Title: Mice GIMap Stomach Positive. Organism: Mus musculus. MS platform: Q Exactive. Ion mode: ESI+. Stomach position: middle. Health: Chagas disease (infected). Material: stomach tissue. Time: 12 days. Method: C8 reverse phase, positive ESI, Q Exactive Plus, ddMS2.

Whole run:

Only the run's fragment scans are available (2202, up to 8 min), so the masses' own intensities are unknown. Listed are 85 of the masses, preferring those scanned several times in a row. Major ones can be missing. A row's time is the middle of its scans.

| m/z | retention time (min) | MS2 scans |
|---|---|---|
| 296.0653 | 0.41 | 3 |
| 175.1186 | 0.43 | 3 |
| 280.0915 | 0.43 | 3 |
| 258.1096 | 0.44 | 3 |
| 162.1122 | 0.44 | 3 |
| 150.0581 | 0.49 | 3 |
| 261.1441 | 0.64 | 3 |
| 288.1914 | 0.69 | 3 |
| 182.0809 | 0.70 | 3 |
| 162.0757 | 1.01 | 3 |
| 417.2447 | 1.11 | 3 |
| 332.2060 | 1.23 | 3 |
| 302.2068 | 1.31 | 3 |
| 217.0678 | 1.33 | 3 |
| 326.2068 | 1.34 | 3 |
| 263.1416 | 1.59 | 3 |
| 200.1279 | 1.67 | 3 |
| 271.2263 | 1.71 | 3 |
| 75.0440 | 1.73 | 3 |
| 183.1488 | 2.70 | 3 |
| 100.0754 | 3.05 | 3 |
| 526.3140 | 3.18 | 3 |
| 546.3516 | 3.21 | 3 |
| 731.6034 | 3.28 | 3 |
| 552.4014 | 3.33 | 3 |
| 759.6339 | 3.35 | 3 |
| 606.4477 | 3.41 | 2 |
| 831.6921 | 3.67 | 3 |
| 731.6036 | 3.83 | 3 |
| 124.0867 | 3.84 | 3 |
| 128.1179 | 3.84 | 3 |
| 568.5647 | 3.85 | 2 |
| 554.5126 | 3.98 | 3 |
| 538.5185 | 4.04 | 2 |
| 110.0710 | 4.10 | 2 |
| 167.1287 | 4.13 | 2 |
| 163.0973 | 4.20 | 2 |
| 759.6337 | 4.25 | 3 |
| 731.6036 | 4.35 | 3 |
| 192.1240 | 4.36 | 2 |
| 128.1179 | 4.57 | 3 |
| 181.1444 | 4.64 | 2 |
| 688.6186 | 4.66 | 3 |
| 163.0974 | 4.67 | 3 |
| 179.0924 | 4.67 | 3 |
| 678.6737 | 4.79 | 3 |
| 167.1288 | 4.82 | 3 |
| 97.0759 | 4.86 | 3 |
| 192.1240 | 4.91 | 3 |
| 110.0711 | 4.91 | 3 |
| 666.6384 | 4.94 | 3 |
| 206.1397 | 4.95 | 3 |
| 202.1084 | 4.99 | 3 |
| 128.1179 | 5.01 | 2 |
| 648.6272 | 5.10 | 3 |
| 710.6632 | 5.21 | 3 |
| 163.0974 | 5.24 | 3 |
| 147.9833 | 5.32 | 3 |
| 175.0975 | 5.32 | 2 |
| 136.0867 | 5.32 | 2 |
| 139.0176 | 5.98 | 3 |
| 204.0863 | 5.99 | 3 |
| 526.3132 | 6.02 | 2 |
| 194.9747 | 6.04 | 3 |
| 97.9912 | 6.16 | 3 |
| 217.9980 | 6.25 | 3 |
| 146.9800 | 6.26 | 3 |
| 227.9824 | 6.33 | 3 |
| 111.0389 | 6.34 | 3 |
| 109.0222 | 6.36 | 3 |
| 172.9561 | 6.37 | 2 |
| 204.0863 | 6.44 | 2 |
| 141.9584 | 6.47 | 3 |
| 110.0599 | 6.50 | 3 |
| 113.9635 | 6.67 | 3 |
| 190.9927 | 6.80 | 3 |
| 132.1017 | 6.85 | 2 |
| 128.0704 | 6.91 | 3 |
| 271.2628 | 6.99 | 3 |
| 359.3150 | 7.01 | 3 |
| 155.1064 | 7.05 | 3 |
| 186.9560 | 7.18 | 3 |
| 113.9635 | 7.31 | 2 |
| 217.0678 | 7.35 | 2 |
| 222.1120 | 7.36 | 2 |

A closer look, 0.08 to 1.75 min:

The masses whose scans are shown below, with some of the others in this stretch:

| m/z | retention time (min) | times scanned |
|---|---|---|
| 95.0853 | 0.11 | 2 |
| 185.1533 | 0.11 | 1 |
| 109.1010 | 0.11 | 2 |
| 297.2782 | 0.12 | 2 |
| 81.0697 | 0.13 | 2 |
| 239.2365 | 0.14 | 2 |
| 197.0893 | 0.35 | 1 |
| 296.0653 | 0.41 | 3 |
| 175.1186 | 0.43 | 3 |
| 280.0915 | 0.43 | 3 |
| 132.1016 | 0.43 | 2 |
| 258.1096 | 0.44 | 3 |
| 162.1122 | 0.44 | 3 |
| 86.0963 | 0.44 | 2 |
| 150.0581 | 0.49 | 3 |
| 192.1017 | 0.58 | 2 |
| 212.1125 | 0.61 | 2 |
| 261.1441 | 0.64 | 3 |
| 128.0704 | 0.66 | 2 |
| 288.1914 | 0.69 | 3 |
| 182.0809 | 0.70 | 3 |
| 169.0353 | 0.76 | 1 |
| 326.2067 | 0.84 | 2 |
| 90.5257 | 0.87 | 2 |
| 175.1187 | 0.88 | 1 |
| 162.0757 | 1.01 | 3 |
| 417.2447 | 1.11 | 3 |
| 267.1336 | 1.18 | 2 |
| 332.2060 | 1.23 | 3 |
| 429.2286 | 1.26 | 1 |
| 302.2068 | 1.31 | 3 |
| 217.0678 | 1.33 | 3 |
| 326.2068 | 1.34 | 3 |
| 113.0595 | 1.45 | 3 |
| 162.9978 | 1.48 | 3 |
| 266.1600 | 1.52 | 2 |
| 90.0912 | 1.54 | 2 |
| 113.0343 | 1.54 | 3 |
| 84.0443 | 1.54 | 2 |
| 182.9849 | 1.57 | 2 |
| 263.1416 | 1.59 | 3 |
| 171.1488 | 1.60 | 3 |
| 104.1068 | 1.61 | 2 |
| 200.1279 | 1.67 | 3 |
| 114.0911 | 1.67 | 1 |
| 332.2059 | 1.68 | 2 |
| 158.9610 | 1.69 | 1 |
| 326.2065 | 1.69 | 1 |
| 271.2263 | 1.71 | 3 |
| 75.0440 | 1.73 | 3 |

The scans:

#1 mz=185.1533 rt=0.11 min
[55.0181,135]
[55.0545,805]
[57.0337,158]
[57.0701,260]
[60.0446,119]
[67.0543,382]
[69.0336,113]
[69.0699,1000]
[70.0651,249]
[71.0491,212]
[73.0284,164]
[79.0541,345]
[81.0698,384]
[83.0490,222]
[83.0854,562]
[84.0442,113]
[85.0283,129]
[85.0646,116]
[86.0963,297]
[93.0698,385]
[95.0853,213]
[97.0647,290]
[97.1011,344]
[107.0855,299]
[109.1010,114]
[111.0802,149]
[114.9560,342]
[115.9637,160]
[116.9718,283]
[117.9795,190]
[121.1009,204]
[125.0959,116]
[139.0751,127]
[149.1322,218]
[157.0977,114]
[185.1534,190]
Precursor ion composition C11H21O2+; no structure assigned.

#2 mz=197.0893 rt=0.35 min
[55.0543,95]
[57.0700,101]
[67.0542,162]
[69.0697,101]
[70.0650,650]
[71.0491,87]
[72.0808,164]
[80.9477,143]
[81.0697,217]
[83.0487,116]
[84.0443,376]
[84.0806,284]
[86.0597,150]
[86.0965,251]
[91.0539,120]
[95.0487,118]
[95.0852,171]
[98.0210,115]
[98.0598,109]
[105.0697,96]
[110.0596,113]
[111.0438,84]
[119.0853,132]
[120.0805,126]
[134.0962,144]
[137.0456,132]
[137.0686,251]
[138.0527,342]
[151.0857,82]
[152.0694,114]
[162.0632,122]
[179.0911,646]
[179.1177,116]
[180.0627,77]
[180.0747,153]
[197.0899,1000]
C7H14N2NaO3+; most likely C7H14N2O3 as [M+Na]+. No structure assigned. Likely class: Carboxylic acids and derivatives. Another ion of the same compound would help confirm this.

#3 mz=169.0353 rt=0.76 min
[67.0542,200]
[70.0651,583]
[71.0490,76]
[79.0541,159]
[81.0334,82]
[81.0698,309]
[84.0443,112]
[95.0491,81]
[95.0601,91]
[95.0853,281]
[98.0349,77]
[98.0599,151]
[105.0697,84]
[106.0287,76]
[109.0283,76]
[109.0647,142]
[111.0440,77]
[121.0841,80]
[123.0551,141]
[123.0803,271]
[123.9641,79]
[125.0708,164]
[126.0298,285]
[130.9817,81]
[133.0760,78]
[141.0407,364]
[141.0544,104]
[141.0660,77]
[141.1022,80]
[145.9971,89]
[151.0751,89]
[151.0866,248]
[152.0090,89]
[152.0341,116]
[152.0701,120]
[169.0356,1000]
The ion is C5H5N4O3+.

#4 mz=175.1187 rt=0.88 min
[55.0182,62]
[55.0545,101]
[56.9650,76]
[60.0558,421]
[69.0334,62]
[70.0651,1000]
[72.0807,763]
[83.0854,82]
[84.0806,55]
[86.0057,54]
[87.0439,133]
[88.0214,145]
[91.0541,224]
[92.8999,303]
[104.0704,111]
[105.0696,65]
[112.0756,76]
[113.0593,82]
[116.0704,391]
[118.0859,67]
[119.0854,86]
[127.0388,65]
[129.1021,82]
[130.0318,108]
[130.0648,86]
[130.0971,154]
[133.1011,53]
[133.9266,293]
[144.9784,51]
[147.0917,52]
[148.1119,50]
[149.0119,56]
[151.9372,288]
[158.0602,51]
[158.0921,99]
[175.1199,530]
The ion is C6H15N4O2+. Likely class: Carboxylic acids and derivatives. Possibly formed in the source.

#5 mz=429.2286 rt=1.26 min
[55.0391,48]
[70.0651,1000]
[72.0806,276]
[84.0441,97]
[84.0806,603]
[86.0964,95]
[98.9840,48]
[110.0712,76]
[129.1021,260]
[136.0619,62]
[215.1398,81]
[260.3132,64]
Ranked ion formulas (unconfirmed): C21H34N4NaO2S+ 0.08. Small ions: 129.1021 C6H13N2O+, 84.0806 C5H10N+, 84.0441 C4H6NO+, 72.0806 C4H10N+, 70.0651 C4H8N+.

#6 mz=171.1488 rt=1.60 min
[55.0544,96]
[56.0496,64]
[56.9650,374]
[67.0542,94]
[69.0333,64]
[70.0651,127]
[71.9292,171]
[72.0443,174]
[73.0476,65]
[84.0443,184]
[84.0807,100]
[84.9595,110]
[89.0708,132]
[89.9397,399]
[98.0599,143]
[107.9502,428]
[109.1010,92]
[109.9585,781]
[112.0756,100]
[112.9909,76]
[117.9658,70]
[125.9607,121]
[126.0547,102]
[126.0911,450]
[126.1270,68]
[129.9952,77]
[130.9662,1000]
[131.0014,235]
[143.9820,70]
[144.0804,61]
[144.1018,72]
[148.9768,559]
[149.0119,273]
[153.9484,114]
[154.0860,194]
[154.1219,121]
Ion formula probably C9H19N2O+. Much of the strong signal is not assigned to this ion.

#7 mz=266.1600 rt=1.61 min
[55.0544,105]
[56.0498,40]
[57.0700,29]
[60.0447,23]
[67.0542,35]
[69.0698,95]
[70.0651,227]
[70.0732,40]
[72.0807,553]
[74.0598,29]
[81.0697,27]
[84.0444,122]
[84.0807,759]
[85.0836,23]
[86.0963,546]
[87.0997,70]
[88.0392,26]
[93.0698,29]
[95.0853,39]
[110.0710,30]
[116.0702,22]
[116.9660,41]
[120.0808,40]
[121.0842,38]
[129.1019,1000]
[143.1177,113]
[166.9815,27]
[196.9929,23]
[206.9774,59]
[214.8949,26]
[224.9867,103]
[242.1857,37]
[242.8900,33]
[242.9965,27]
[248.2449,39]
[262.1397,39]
Ion formula probably C11H24NO6+. Another ion of the same compound would help confirm this.

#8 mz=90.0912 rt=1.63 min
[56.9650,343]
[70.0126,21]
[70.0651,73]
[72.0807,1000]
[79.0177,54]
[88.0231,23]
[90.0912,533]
[M+H]+ of C4H11NO; a weak lead is Dimethylethanolamine, CN(C)CCO or something close to it. Likely class: Organonitrogen compounds.
Ranked candidates for C4H11NO [M+H]+:
Dimethylethanolamine, CN(C)CCO 0.49
not listed 0.51

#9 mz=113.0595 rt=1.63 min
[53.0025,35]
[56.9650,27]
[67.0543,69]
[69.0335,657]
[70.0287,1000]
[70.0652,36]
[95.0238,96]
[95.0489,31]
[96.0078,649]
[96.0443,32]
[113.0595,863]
C6H9O2+; most likely C6H8O2 as [M+H]+. No structure assigned.

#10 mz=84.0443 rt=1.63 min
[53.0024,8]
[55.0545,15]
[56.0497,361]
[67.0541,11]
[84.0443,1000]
C4H6NO+; most likely C4H5NO as [M+H]+. No structure assigned.

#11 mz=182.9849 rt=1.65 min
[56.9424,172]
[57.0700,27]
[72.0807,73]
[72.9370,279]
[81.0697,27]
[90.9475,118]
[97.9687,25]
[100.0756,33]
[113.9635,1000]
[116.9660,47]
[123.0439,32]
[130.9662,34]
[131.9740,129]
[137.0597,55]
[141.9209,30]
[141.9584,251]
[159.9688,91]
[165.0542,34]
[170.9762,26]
Likely inorganic or metal-containing ion.

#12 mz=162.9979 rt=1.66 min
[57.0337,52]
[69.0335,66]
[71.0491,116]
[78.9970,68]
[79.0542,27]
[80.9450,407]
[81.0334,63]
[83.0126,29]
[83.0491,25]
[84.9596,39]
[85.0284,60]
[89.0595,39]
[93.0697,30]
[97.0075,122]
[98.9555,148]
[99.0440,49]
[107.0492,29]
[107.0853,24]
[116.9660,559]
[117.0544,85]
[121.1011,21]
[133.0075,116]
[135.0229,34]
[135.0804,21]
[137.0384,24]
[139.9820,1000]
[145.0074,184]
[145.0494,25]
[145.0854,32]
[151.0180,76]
Unassigned.

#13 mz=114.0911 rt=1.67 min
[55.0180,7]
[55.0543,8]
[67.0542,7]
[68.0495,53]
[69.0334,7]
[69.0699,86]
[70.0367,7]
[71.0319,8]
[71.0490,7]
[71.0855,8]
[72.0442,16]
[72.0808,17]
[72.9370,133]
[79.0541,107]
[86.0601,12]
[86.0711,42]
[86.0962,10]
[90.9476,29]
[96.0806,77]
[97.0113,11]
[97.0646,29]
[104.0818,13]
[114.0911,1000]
[M+H]+ of C6H11NO; best candidate, uncertain: Caprolactam, OC1=NCCCCC1.
Ranked candidates:
Caprolactam, OC1=NCCCCC1 as [M+H]+ 0.53
Aminocaproic acid, NCCCCCC(=O)O as [M+H-H2O]+ 0.04
not listed 0.43

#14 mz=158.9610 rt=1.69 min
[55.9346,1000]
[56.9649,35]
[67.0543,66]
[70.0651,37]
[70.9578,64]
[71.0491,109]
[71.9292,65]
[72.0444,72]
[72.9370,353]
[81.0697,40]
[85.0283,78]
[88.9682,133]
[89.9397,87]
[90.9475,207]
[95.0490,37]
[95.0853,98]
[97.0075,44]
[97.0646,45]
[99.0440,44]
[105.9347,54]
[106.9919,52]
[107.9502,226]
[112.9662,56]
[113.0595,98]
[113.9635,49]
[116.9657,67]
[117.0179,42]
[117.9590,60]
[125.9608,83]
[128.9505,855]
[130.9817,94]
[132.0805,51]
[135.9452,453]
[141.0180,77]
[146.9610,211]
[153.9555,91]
Likely inorganic or metal-containing ion.

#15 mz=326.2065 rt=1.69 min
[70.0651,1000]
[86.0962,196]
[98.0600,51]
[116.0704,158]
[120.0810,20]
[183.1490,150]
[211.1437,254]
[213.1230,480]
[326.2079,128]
[M+H]+ of C16H27N3O4; a weak lead is Ile-Pro-Pro, CCC(C)C(N)C(=O)N1CCCC1C(=O)N1CCCC1C(=O)O or something close to it. Likely class: Polypeptides.

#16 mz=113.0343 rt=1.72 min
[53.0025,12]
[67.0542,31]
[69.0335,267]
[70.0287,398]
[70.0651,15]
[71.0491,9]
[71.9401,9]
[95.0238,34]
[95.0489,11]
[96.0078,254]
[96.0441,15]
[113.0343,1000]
[M+H]+ of C4H4N2O2; a weak lead is Uracil, O=c1cc[nH]c(=O)[nH]1 or something close to it. Likely class: Diazines.
Ranked candidates for C4H4N2O2 [M+H]+:
Uracil, O=c1cc[nH]c(=O)[nH]1 0.40
not listed 0.60

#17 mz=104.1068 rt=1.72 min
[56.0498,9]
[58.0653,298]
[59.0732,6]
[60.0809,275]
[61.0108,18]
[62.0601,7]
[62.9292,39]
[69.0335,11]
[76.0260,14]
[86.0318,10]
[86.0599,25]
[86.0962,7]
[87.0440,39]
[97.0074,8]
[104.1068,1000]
[M]+ of C5H14NO; best candidate, uncertain: Choline, C[N+](C)(C)CCO. Likely class: Organonitrogen compounds.
Ranked candidates for C5H14NO [M]+:
Choline, C[N+](C)(C)CCO 0.68
not listed 0.32

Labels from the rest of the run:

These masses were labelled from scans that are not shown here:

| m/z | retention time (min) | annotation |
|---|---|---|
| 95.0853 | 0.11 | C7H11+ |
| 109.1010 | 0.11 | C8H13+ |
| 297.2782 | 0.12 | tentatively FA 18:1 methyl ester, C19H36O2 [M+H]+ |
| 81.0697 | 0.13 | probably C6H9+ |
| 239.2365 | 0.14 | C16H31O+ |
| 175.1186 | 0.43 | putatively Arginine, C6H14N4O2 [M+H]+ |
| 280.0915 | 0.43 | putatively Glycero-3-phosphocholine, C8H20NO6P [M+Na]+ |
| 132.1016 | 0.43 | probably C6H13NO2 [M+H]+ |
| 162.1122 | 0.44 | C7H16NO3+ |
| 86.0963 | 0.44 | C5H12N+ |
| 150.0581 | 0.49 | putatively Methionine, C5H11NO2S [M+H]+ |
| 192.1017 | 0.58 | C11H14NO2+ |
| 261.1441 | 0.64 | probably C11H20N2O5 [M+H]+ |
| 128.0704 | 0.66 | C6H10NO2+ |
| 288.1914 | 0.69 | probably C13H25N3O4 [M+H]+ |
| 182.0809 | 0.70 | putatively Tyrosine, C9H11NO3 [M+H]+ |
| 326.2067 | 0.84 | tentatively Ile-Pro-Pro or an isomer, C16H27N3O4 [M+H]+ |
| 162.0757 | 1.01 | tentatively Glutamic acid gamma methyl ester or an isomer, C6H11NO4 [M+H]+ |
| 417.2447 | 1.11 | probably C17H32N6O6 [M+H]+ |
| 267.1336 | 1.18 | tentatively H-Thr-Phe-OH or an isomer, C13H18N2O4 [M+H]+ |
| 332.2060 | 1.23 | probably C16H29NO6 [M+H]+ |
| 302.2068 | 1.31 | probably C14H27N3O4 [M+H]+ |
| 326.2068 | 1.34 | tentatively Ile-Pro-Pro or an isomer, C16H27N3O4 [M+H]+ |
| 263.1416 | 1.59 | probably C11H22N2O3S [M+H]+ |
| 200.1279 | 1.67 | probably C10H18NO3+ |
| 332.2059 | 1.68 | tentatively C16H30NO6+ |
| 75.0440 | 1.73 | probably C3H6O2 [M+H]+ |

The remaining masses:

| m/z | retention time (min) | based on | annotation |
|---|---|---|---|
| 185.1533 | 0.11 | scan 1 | C11H21O2+ |
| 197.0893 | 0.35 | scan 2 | probably C7H14N2O3 [M+Na]+ |
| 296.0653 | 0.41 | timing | probably [M+K]+ of the molecule that gives 280.0915 (putatively Glycero-3-phosphocholine) |
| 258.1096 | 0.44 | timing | probably [M+H]+ of the molecule that gives 280.0915 (putatively Glycero-3-phosphocholine) |
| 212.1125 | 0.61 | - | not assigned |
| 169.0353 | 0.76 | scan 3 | probably C5H5N4O3+ |
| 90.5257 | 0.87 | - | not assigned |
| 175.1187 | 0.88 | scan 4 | C6H15N4O2+ |
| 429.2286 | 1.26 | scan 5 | not assigned |
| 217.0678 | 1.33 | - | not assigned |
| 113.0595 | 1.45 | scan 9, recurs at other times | probably C6H8O2 [M+H]+ (perhaps background, or a peak's tail) |
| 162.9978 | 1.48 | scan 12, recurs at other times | not assigned (perhaps background, or a peak's tail) |
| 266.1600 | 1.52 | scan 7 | tentatively C11H24NO6+ |
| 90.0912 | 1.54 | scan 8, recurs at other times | tentatively Dimethylethanolamine or an isomer, C4H11NO [M+H]+ (perhaps background, or a peak's tail) |
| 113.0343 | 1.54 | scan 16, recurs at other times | tentatively Uracil or an isomer, C4H4N2O2 [M+H]+ (perhaps background, or a peak's tail) |
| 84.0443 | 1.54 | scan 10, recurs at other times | probably C4H5NO [M+H]+ (perhaps background, or a peak's tail) |
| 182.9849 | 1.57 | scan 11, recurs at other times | probably an inorganic or metal-containing ion (perhaps background, or a peak's tail) |
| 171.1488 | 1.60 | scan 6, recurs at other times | tentatively C9H19N2O+ (the spectrum may be mixed) (perhaps background, or a peak's tail) |
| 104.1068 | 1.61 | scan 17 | tentatively Choline, C5H14NO [M]+ |
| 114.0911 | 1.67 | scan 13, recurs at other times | tentatively Caprolactam, C6H11NO [M+H]+, usually a lab contaminant (perhaps background, or a peak's tail) |
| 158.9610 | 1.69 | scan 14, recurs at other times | probably an inorganic or metal-containing ion (perhaps background, or a peak's tail) |
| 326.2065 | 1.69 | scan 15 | tentatively Ile-Pro-Pro or an isomer, C16H27N3O4 [M+H]+ |
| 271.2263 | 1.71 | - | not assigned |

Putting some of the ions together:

- At 0.43 min, 3 masses probably come from one molecule, putatively Glycero-3-phosphocholine (C8H20NO6P): 280.0915 [M+Na]+, 258.1096 [M+H]+ and 296.0653 [M+K]+.